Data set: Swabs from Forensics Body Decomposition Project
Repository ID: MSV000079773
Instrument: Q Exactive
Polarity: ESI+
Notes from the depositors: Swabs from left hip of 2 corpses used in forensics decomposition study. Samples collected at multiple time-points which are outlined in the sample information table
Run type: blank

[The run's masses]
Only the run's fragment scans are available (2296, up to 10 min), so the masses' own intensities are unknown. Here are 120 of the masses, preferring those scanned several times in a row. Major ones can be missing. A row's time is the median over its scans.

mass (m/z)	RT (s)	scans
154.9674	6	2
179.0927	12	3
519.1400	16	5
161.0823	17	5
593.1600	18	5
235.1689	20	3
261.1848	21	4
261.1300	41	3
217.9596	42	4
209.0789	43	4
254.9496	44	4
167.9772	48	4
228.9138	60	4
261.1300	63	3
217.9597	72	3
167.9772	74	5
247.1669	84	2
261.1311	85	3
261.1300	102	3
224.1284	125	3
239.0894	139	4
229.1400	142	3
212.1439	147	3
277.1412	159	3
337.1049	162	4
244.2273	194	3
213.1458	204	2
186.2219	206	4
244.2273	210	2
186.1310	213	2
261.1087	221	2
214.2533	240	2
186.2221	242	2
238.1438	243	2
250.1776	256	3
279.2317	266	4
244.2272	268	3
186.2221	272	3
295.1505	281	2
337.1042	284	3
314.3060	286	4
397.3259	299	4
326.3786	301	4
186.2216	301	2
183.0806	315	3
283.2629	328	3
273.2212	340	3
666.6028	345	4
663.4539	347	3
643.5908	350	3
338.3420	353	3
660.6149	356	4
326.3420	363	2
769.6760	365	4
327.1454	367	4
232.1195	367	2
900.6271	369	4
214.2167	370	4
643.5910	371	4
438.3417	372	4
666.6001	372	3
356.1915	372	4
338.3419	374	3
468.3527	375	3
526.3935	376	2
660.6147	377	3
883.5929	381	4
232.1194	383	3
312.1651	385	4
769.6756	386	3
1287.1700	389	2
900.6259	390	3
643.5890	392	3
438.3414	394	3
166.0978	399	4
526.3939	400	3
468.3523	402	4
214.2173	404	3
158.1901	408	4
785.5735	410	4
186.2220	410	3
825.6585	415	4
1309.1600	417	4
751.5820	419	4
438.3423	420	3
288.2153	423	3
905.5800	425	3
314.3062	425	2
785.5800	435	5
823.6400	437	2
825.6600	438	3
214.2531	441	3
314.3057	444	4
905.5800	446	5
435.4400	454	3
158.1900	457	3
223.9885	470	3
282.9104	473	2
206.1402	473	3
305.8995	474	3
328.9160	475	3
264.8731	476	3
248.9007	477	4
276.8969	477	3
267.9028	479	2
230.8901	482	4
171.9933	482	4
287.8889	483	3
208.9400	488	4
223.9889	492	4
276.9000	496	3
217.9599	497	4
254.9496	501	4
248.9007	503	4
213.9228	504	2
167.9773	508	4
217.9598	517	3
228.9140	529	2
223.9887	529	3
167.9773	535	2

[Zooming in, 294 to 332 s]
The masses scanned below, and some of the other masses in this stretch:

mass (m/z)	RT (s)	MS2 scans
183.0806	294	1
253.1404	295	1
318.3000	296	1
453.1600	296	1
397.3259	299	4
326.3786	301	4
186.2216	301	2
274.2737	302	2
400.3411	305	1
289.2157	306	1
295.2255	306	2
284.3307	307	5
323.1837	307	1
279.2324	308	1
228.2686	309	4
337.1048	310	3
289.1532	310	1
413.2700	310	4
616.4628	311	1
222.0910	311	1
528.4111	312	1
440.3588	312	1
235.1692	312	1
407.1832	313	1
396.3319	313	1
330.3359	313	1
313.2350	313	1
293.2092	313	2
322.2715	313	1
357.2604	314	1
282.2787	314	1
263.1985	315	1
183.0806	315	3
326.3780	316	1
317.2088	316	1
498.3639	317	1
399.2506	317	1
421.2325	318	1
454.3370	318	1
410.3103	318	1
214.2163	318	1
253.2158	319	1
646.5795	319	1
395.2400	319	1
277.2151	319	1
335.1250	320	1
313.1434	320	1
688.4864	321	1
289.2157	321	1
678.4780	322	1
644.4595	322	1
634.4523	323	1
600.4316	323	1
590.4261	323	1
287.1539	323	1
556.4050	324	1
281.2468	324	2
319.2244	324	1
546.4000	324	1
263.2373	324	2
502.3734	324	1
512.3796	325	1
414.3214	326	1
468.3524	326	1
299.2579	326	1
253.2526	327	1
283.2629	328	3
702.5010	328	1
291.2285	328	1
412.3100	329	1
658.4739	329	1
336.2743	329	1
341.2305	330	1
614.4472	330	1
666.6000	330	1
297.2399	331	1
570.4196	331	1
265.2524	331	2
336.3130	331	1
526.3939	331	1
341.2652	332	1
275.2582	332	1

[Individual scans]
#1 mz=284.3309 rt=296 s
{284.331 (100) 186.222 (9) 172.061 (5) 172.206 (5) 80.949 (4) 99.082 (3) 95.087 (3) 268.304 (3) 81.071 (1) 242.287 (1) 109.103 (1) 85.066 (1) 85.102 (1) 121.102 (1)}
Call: Tentative composition C19H42N+. A better scan would help confirm this.

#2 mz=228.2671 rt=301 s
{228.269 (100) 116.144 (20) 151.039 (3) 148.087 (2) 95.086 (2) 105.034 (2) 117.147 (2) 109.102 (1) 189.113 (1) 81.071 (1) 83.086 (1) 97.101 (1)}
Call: Low-mass fragments fit 116.144 C7H18N+.

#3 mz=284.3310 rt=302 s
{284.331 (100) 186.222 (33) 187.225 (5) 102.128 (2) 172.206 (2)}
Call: Tentative composition C19H42N+.
Annotated peaks:
- m/z 284.331 C19H42N+ (precursor)
- m/z 186.222 C12H28N+ (loss of C7H14)
- m/z 172.206 C11H26N+ (loss of C8H16)
- m/z 102.128 C6H16N+ (loss of C13H26)

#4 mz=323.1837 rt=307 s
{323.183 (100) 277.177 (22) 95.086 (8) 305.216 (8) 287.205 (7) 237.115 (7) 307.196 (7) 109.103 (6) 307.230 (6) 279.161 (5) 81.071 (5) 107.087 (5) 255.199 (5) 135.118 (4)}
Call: Low-mass fragments fit 95.086 C7H11+.

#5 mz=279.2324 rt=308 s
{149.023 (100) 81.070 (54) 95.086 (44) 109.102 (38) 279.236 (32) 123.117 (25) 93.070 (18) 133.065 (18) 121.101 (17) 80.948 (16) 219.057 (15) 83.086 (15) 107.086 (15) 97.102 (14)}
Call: Composition C18H31O2+; not identified further. Class: Fatty Acyls.
Annotated peaks:
- m/z 279.236 C18H31O2+ (precursor)
- m/z 133.065 C9H9O+
- m/z 123.117 C9H15+ (loss of C9H16O2)
- m/z 121.101 C9H13+ (loss of C9H18O2)
- m/z 109.102 C8H13+ (loss of C10H18O2)
- m/z 107.086 C8H11+ (loss of C10H20O2)
- m/z 97.102 C7H13+ (loss of C11H18O2)
- m/z 95.086 C7H11+ (loss of C11H20O2)
- m/z 93.070 C7H9+ (loss of C11H22O2)
- m/z 83.086 C6H11+ (loss of C12H20O2)
- m/z 81.070 C6H9+ (loss of C12H22O2)

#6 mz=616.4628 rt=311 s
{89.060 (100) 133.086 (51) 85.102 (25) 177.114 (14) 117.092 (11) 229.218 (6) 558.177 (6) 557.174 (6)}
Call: [M+NH4]+ of C30H62O11; a weak lead is CCCCCCCCCCOCCOCCOCCOCCOCCOCCOCCOCCOCCOCCO or something close to it. Class: Organooxygen compounds.
Annotated peaks:
- m/z 177.114 C11H15NO+•
- m/z 133.086 C6H13O3+
- m/z 117.092 C6H13O2+
- m/z 89.060 C4H9O2+
- m/z 85.102 C6H13+

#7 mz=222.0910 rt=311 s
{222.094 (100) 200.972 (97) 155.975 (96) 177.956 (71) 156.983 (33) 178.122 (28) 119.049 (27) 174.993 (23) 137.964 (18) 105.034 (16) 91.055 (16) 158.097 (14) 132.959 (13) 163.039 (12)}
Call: Reads as iron adduct ion (FeC8H22O3+).

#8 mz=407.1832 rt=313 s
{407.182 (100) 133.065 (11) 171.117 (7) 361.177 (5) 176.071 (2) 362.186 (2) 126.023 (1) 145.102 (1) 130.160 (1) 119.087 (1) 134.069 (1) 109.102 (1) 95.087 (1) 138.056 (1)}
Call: Low-mass fragments fit 171.117 C13H15+, 138.056 C7H8NO2+, 130.160 C8H20N+, 109.102 C8H13+.

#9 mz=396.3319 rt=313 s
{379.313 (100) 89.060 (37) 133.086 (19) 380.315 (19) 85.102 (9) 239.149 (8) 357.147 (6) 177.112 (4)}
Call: Composition C20H46NO6+; not identified further. A better scan would help confirm this. Much of the strong signal is not assigned to this ion.

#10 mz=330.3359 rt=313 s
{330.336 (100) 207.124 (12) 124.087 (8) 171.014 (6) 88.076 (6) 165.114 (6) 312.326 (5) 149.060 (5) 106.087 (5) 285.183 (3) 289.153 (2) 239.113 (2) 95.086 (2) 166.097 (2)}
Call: Composition C20H44NO2+; not identified further. A better scan would help confirm this.

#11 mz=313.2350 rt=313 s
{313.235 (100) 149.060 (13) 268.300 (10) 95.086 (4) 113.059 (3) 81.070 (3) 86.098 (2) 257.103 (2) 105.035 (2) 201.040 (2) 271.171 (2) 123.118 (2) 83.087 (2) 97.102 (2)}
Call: Low-mass fragments fit 95.086 C7H11+, 81.070 C6H9+.

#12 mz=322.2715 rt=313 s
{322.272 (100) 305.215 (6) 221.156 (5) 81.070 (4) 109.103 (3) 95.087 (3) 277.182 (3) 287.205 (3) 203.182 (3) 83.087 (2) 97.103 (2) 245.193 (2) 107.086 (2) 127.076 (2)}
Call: Low-mass fragments fit 107.086 C8H11+, 81.070 C6H9+.

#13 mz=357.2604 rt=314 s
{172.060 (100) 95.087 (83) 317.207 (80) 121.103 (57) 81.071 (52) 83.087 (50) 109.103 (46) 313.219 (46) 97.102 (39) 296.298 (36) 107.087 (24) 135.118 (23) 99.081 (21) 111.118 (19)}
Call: Low-mass fragments fit 135.118 C10H15+, 99.081 C6H11O+.

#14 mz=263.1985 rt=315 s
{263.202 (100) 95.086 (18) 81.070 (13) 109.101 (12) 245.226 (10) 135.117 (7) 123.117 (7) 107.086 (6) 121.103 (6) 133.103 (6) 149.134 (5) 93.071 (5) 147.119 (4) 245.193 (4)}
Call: Tentative composition C17H27O2+.
Annotated peaks:
- m/z 263.202 C17H27O2+ (precursor)
- m/z 135.117 C10H15+ (loss of C7H12O2)
- m/z 123.117 C9H15+ (loss of C8H12O2)
- m/z 109.101 C8H13+ (loss of C9H14O2)
- m/z 107.086 C8H11+ (loss of C9H16O2)
- m/z 95.086 C7H11+ (loss of C10H16O2)
- m/z 81.070 C6H9+ (loss of C11H18O2)

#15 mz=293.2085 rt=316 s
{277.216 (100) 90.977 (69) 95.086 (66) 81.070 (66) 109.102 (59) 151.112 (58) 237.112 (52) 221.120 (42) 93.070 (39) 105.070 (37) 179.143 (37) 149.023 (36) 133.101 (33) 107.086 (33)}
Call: Low-mass fragments fit 109.102 C8H13+, 95.086 C7H11+, 93.070 C7H9+, 81.070 C6H9+.

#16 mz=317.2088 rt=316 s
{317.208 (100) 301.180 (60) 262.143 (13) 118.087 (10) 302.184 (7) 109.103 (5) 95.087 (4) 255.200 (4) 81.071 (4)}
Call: Composition C18H30NaO3+; not identified further. This ion alone may not settle the call.

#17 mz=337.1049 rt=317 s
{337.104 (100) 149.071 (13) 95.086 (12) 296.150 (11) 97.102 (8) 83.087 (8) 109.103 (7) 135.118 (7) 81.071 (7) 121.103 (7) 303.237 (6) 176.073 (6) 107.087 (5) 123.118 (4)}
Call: Tentative composition C18H18NaO5+.

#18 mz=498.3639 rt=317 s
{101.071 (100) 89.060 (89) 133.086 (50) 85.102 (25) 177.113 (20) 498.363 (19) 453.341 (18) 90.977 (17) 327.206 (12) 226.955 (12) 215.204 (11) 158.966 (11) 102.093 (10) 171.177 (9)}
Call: Low-mass fragments fit 101.071 C4H9N2O+, 89.060 C4H9O2+, 85.102 C6H13+.

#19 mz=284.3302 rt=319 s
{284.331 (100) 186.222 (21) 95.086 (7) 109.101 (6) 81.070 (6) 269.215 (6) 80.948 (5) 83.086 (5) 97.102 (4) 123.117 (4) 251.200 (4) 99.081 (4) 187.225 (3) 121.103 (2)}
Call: Tentative composition C19H42N+. A better scan would help confirm this.

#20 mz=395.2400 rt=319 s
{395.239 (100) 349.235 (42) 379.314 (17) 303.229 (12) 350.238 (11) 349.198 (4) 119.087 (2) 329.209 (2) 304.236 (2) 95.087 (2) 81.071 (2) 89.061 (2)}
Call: Tentative composition C20H36NaO6+.
Annotated peaks:
- m/z 395.239 C20H36NaO6+ (precursor)
- m/z 349.235 C19H34NaO4+ (loss of CH2O2)
- m/z 303.229 C18H32NaO2+ (loss of C2H4O4)
- m/z 119.087 C9H11+
- m/z 95.087 C7H11+
- m/z 89.061 C4H9O2+
- m/z 81.071 C6H9+

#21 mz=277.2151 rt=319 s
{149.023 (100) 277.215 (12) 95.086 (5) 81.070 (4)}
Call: Composition C18H29O2+; not identified further. Much of the strong signal is not assigned to this ion.

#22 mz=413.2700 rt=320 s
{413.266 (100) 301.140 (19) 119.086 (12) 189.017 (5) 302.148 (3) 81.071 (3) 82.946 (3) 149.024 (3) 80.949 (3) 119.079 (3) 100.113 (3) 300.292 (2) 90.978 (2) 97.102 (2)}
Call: Low-mass fragments fit 119.086 C9H11+, 100.113 C6H14N+.

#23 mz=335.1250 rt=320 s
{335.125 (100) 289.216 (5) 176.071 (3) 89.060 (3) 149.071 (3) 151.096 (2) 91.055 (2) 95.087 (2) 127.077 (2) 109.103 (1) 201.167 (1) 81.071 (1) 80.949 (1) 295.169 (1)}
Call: Tentative composition C19H20NaO4+.

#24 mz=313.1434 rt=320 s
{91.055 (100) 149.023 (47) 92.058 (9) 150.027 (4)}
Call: [M+H]+ of C19H20O4: Benzyl butyl phthalate, CCCCOC(=O)c1ccccc1C(=O)OCc1ccccc1, or an isomer much like it. Class: Benzene and substituted derivatives.
Annotated peaks:
- m/z 149.023 C8H5O3+ (loss of C11H16O)
- m/z 91.055 C7H7+

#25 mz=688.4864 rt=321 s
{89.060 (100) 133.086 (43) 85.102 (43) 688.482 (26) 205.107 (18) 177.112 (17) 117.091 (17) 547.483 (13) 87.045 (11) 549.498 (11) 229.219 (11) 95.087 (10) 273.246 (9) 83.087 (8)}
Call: Ion C33H70NO13+, likely [M+NH4]+ of C33H66O13; structure open.
Annotated peaks:
- m/z 688.482 C33H70NO13+ (precursor)
- m/z 205.107 C9H17O5+
- m/z 177.112 C8H17O4+
- m/z 133.086 C6H13O3+
- m/z 117.091 C6H13O2+
- m/z 89.060 C4H9O2+
- m/z 85.102 C6H13+
Ranked candidates for C33H66O13 [M+NH4]+:
- CCCCCCCCCCOCCOCCOCCOCCOCCOCCOCCOCCOCCOCCOCCC(=O)O, p=34%
- CCCCCCCCCCOCCOCCOCCOCCOCCOCCOCCOCCOCCOCCOCC(=O)OC, p=13%
- something else, p=53%

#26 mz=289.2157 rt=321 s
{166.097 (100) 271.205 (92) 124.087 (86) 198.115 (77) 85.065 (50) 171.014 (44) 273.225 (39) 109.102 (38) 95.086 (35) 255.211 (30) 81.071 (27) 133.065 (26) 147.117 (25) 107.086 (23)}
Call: Precursor loses H2O to 271.205. Low-mass fragments fit 147.117 C11H15+, 109.102 C8H13+, 107.086 C8H11+, 95.086 C7H11+, 85.065 C5H9O+, 81.071 C6H9+.

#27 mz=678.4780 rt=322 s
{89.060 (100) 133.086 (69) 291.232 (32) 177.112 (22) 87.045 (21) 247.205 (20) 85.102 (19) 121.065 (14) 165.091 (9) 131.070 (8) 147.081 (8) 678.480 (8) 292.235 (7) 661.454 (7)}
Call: [M+NH4]+ of C35H64O11; a weak lead is CCCCCCCCCc1ccc(OCCOCCOCCOCCOCCOCCOCCOCCOCCOCCO)cc1 or something close to it.
Annotated peaks:
- m/z 678.480 C35H68NO11+ (precursor)
- m/z 661.454 C35H65O11+ (loss of NH3)
- m/z 291.232 C19H31O2+
- m/z 247.205 C17H27O+
- m/z 177.112 C8H17O4+
- m/z 165.091 C10H13O2+
- m/z 147.081 C10H11O+
- m/z 133.086 C6H13O3+
- m/z 131.070 C6H11O3+
- m/z 121.065 C8H9O+
- m/z 89.060 C4H9O2+
- m/z 87.045 C4H7O2+
- m/z 85.102 C6H13+
Ranked candidates for C35H64O11 [M+NH4]+:
- CCCCCCCCCc1ccc(OCCOCCOCCOCCOCCOCCOCCOCCOCCOCCO)cc1, p=18%
- CCCCCCC(C)(C)c1ccc(OCCOCCOCCOCCOCCOCCOCCOCCOCCOCCO)cc1, p=14%
- CC(C)CC(C)CC(C)c1ccc(OCCOCCOCCOCCOCCOCCOCCOCCOCCOCCO)cc1, p=6%
- something else, p=62%

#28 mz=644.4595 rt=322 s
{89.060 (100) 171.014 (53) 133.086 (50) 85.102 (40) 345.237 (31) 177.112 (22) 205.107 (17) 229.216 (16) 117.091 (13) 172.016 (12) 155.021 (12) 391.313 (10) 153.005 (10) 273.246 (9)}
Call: Ion C31H66NO12+, likely [M+NH4]+ of C31H62O12; structure open. Class: Carboxylic acids and derivatives.
Annotated peaks:
- m/z 229.216 C14H29O2+
- m/z 205.107 C9H17O5+
- m/z 177.112 C8H17O4+
- m/z 155.021 C6H5NO4+•
- m/z 133.086 C6H13O3+
- m/z 117.091 C6H13O2+
- m/z 89.060 C4H9O2+
- m/z 85.102 C6H13+
Ranked candidates for C31H62O12 [M+NH4]+:
- CCCCCCCCCCOCCOCCOCCOCCOCCOCCOCCOCCOCCOCCC(=O)O, p=25%
- CCCCCCCCCCOCCOCCOCCOCCOCCOCCOCCOCCOCCOCCOC=O (in silico), p=4%
- something else, p=71%

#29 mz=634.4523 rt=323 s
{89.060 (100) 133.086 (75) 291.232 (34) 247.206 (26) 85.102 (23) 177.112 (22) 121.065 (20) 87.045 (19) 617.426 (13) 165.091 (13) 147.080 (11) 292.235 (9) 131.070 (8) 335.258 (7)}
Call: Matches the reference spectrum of Nonoxynol-9. Formula C33H60O10, ion [M+NH4]+, structure CCCCCCCCCc1ccc(OCCOCCOCCOCCOCCOCCOCCOCCOCCO)cc1. Class: Phenol ethers.
Annotated peaks:
- m/z 617.426 C33H61O10+ (loss of NH3)
- m/z 335.258 C21H35O3+ (piece *CCOCCOCCOc1ccc(CCCCCCCCC)cc1)
- m/z 291.232 C19H31O2+ (piece *CCOCCOc1ccc(CCCCCCCCC)cc1)
- m/z 247.206 C17H27O+ (piece *CCOc1ccc(CCCCCCCCC)cc1)
- m/z 177.112 C8H17O4+ (piece *CCOCCOCCOCCO)
- m/z 165.091 C10H13O2+
- m/z 147.080 C10H11O+
- m/z 133.086 C6H13O3+ (piece *CCOCCOCCO)
- m/z 131.070 C6H11O3+
- m/z 121.065 C8H9O+
- m/z 89.060 C4H9O2+ (piece *CCOCCO)
- m/z 87.045 C4H7O2+
- m/z 85.102 C6H13+ (piece *CCCCCC)

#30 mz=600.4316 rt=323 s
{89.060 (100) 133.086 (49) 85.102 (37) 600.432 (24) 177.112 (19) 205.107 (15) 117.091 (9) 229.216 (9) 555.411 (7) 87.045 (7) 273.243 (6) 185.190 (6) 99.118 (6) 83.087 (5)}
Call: Tentative composition C29H62NO11+. This spectrum alone may not be enough to confirm it.
Annotated peaks:
- m/z 600.432 C29H62NO11+ (precursor)
- m/z 555.411 C28H59O10+ (loss of CH3NO)
- m/z 273.243 C16H33O3+
- m/z 229.216 C14H29O2+
- m/z 205.107 C9H17O5+
- m/z 185.190 C12H25O+
- m/z 177.112 C8H17O4+
- m/z 133.086 C6H13O3+
- m/z 117.091 C6H13O2+
- m/z 89.060 C4H9O2+
- m/z 87.045 C4H7O2+
- m/z 85.102 C6H13+
Ranked candidates for C29H58O11 [M+NH4]+:
- CCCCCCCCCCOCCOCCOCCOCCOCCOCCOCCOCCOCCC(=O)O, p=21%
- CCCCCCCCCCOCCOCCOCCOCCOCCOCCOCCOCCOCC(=O)OC, p=4%
- something else, p=75%

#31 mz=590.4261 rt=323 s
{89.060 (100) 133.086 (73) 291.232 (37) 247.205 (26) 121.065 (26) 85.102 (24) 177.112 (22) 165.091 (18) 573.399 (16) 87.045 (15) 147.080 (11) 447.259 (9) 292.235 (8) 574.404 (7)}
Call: [M+NH4]+ of C31H56O9; a weak lead is CCCCCCCCCc1ccc(OCCOCCOCCOCCOCCOCCOCCOCCO)cc1 or something close to it. Class: Phenol ethers.
Annotated peaks:
- m/z 573.399 C31H57O9+ (loss of NH3)
- m/z 447.259 C22H39O9+ (loss of C9H21N)
- m/z 291.232 C19H31O2+
- m/z 247.205 C17H27O+
- m/z 165.091 C10H13O2+
- m/z 147.080 C10H11O+
- m/z 121.065 C8H9O+
- m/z 87.045 C4H7O2+
- m/z 85.102 C6H13+
Ranked candidates for C31H56O9 [M+NH4]+:
- CCCCCCCCCc1ccc(OCCOCCOCCOCCOCCOCCOCCOCCO)cc1, p=30%
- CCCCCCC(C)(C)c1ccc(OCCOCCOCCOCCOCCOCCOCCOCCO)cc1, p=20%
- something else, p=50%

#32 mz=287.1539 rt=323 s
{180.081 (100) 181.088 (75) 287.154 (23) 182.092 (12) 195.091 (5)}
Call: Ion C20H19N2+, likely [M+H]+ of C20H18N2; structure open.
Annotated peaks:
- m/z 287.154 C20H19N2+ (precursor)
- m/z 195.091 C13H11N2+ (loss of C7H8)
- m/z 181.088 C13H11N+•
- m/z 180.081 C13H10N+ (loss of C7H9N)

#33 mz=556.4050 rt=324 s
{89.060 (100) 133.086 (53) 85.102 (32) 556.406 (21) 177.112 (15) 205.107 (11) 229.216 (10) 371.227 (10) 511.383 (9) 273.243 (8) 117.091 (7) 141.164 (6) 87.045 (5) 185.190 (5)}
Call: Tentative formulas, best first: C27H58NO10+ 0.65. Top candidate: [M+NH4]+ of C27H54O10. Under C27H58NO10+: peaks explained: 511.383 C26H55O9+, 371.227 C16H35O9+, 273.243 C16H33O3+, 229.216 C14H29O2+, 205.107 C9H17O5+, 185.190 C12H25O+, 177.112 C8H17O4+, 141.164 C10H21+, 133.086 C6H13O3+, 117.091 C6H13O2+, 89.060 C4H9O2+, 87.045 C4H7O2+, 85.102 C6H13+.

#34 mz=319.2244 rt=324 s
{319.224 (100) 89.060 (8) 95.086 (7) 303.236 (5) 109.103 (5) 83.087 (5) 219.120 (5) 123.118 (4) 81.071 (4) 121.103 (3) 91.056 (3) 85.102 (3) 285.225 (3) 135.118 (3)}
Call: Ion C18H32NaO3+, likely [M+Na]+ of C18H32O3; structure open.

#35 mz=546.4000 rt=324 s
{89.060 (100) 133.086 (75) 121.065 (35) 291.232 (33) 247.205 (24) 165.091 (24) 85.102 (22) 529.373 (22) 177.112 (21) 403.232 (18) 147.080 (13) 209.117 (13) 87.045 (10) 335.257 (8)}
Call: [M+NH4]+ of C29H52O8; a weak lead is CCCCCCCCCc1ccc(OCCOCCOCCOCCOCCOCCOCCO)cc1 or something close to it. Class: Benzene and substituted derivatives.
Annotated peaks:
- m/z 529.373 C29H53O8+ (loss of NH3)
- m/z 403.232 C20H35O8+ (loss of C9H21N)
- m/z 291.232 C19H31O2+
- m/z 247.205 C17H27O+
- m/z 209.117 C12H17O3+
- m/z 165.091 C10H13O2+
- m/z 147.080 C10H11O+
- m/z 121.065 C8H9O+
- m/z 87.045 C4H7O2+
- m/z 85.102 C6H13+
Ranked candidates for C29H52O8 [M+NH4]+:
- CCCCCCCCCc1ccc(OCCOCCOCCOCCOCCOCCOCCO)cc1, p=22%
- CCCCCCC(C)(C)c1ccc(OCCOCCOCCOCCOCCOCCOCCO)cc1, p=18%
- something else, p=60%

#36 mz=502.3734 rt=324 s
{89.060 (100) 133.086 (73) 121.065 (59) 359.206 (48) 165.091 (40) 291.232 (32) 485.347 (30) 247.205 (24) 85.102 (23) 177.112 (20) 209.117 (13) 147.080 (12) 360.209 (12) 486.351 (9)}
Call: Ion C27H52NO7+, likely [M+NH4]+ of C27H48O7; structure open.
Annotated peaks:
- m/z 485.347 C27H49O7+ (loss of NH3)
- m/z 359.206 C18H31O7+ (loss of C9H21N)
- m/z 247.205 C17H27O+
- m/z 209.117 C12H17O3+
- m/z 165.091 C10H13O2+
- m/z 147.080 C10H11O+
- m/z 121.065 C8H9O+
- m/z 85.102 C6H13+
Ranked candidates for C27H48O7 [M+NH4]+:
- CCCCCCC(C)(C)c1ccc(OCCOCCOCCOCCOCCOCCO)cc1, p=21%
- CCCCCCCCCc1ccc(OCCOCCOCCOCCOCCOCCO)cc1, p=14%
- something else, p=65%

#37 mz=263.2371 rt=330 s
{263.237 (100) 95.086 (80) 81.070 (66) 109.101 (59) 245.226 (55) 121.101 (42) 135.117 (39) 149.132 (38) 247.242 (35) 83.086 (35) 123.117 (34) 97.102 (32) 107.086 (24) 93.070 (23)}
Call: Composition C18H31O+; not identified further.
Annotated peaks:
- m/z 263.237 C18H31O+ (precursor)
- m/z 245.226 C18H29+ (loss of H2O)
- m/z 149.132 C11H17+ (loss of C7H14O)
- m/z 135.117 C10H15+ (loss of C8H16O)
- m/z 123.117 C9H15+ (loss of C9H16O)
- m/z 121.101 C9H13+ (loss of C9H18O)
- m/z 109.101 C8H13+ (loss of C10H18O)
- m/z 107.086 C8H11+ (loss of C10H20O)
- m/z 97.102 C7H13+ (loss of C11H18O)
- m/z 95.086 C7H11+ (loss of C11H20O)
- m/z 93.070 C7H9+ (loss of C11H22O)
- m/z 83.086 C6H11+ (loss of C12H20O)
- m/z 81.070 C6H9+ (loss of C12H22O)

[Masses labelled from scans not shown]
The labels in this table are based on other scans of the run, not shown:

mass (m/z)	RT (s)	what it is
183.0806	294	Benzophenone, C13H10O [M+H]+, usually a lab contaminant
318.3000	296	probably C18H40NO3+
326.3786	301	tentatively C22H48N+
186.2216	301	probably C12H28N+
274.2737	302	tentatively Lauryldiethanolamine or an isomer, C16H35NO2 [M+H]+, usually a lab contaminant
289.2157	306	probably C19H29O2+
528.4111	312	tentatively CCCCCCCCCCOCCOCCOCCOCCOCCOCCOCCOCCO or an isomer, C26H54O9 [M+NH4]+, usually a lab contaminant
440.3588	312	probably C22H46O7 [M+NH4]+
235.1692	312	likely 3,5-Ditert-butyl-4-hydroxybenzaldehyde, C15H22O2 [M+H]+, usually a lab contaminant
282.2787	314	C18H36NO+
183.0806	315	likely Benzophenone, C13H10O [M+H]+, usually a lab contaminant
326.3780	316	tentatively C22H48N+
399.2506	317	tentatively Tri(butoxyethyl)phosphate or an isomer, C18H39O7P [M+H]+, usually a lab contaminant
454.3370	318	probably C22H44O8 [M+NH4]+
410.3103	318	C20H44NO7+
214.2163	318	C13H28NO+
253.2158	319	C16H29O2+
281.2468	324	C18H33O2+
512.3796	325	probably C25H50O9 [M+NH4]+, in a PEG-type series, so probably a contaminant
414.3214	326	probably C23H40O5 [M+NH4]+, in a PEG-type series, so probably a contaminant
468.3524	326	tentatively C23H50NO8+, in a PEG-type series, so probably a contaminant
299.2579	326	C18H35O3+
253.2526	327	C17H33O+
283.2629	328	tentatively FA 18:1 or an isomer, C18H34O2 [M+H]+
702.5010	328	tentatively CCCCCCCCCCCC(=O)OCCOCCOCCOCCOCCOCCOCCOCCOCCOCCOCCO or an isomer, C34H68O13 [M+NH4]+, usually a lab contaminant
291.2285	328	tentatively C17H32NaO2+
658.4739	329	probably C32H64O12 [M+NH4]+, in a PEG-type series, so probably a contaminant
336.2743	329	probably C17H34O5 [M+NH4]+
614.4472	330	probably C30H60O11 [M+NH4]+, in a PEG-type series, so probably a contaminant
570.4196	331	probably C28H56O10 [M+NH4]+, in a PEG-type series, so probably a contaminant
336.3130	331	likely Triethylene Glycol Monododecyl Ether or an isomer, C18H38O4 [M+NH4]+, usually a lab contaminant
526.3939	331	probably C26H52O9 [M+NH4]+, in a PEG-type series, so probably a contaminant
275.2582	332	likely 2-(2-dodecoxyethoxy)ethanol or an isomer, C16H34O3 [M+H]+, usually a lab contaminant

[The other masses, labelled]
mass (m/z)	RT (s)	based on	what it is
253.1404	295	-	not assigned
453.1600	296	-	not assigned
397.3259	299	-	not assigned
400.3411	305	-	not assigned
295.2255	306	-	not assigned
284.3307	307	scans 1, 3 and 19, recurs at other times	tentatively C19H42N+ (perhaps background, or a peak's tail)
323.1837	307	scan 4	not assigned
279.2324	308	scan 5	C18H31O2+
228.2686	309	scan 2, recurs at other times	not assigned (perhaps background, or a peak's tail)
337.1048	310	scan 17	tentatively C18H18NaO5+
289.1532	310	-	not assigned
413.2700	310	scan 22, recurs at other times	not assigned (perhaps background, or a peak's tail)
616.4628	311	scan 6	tentatively CCCCCCCCCCOCCOCCOCCOCCOCCOCCOCCOCCOCCOCCO or an isomer, C30H62O11 [M+NH4]+, usually a lab contaminant
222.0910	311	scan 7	probably an iron adduct ion
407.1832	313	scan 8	not assigned
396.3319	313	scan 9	probably C20H46NO6+ (the spectrum may be mixed)
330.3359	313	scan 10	probably C20H44NO2+
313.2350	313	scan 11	not assigned
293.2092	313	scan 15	not assigned
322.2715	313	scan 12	not assigned
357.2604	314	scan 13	not assigned
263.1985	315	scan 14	tentatively C17H27O2+
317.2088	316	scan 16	probably C18H30NaO3+
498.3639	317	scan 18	not assigned
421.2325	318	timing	probably [M+Na]+ of the molecule that gives 399.2506 (tentatively Tri(butoxyethyl)phosphate or an isomer), usually a lab contaminant
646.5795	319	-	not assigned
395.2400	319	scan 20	tentatively C20H36NaO6+
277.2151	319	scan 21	probably C18H29O2+ (the spectrum may be mixed)
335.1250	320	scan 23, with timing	probably [M+Na]+ of the molecule that gives 313.1434 (Benzyl butyl phthalate or an isomer), usually a lab contaminant
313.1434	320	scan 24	Benzyl butyl phthalate or an isomer, C19H20O4 [M+H]+, usually a lab contaminant
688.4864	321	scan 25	probably C33H66O13 [M+NH4]+, in a PEG-type series, so probably a contaminant
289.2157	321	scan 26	not assigned
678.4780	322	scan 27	tentatively CCCCCCCCCc1ccc(OCCOCCOCCOCCOCCOCCOCCOCCOCCOCCO)cc1 or an isomer, C35H64O11 [M+NH4]+, usually a lab contaminant
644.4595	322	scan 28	probably C31H62O12 [M+NH4]+, in a PEG-type series, so probably a contaminant
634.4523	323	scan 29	putatively Nonoxynol-9, C33H60O10 [M+NH4]+, usually a lab contaminant
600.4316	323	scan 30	tentatively C29H62NO11+, in a PEG-type series, so probably a contaminant
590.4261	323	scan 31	tentatively CCCCCCCCCc1ccc(OCCOCCOCCOCCOCCOCCOCCOCCO)cc1 or an isomer, C31H56O9 [M+NH4]+, usually a lab contaminant
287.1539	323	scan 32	probably C20H18N2 [M+H]+
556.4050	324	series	likely an ethoxylated polymer, in a series with steps of C2H4O
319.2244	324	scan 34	probably C18H32O3 [M+Na]+
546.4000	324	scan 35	tentatively CCCCCCCCCc1ccc(OCCOCCOCCOCCOCCOCCOCCO)cc1 or an isomer, C29H52O8 [M+NH4]+, usually a lab contaminant
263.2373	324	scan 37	C18H31O+
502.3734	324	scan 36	probably C27H48O7 [M+NH4]+, in a PEG-type series, so probably a contaminant
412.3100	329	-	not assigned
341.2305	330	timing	probably [M+Na]+ of the molecule that gives 336.2743 (C17H34O5)
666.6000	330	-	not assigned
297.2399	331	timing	probably [M+Na]+ of the molecule that gives 275.2582 (likely 2-(2-dodecoxyethoxy)ethanol or an isomer), usually a lab contaminant
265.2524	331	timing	probably [M+H-H2O]+ of the molecule that gives 283.2629 (tentatively FA 18:1 or an isomer)
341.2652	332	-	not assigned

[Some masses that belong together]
- At 317 s, 2 masses probably come from one molecule, tentatively Tri(butoxyethyl)phosphate or an isomer (C18H39O7P), usually a lab contaminant: 399.2506 [M+H]+ and 421.2325 [M+Na]+.
- At 320 s, 2 masses probably come from one molecule, Benzyl butyl phthalate or an isomer (C19H20O4), usually a lab contaminant: 313.1434 [M+H]+ and 335.1250 [M+Na]+.
- At 328 s, 2 masses probably come from one molecule, tentatively FA 18:1 or an isomer (C18H34O2): 283.2629 [M+H]+ and 265.2524 [M+H-H2O]+.
- At 329 s, 2 masses probably come from one molecule, C17H34O5: 336.2743 [M+NH4]+ and 341.2305 [M+Na]+.
- At 332 s, 2 masses probably come from one molecule, likely 2-(2-dodecoxyethoxy)ethanol or an isomer (C16H34O3), usually a lab contaminant: 275.2582 [M+H]+ and 297.2399 [M+Na]+.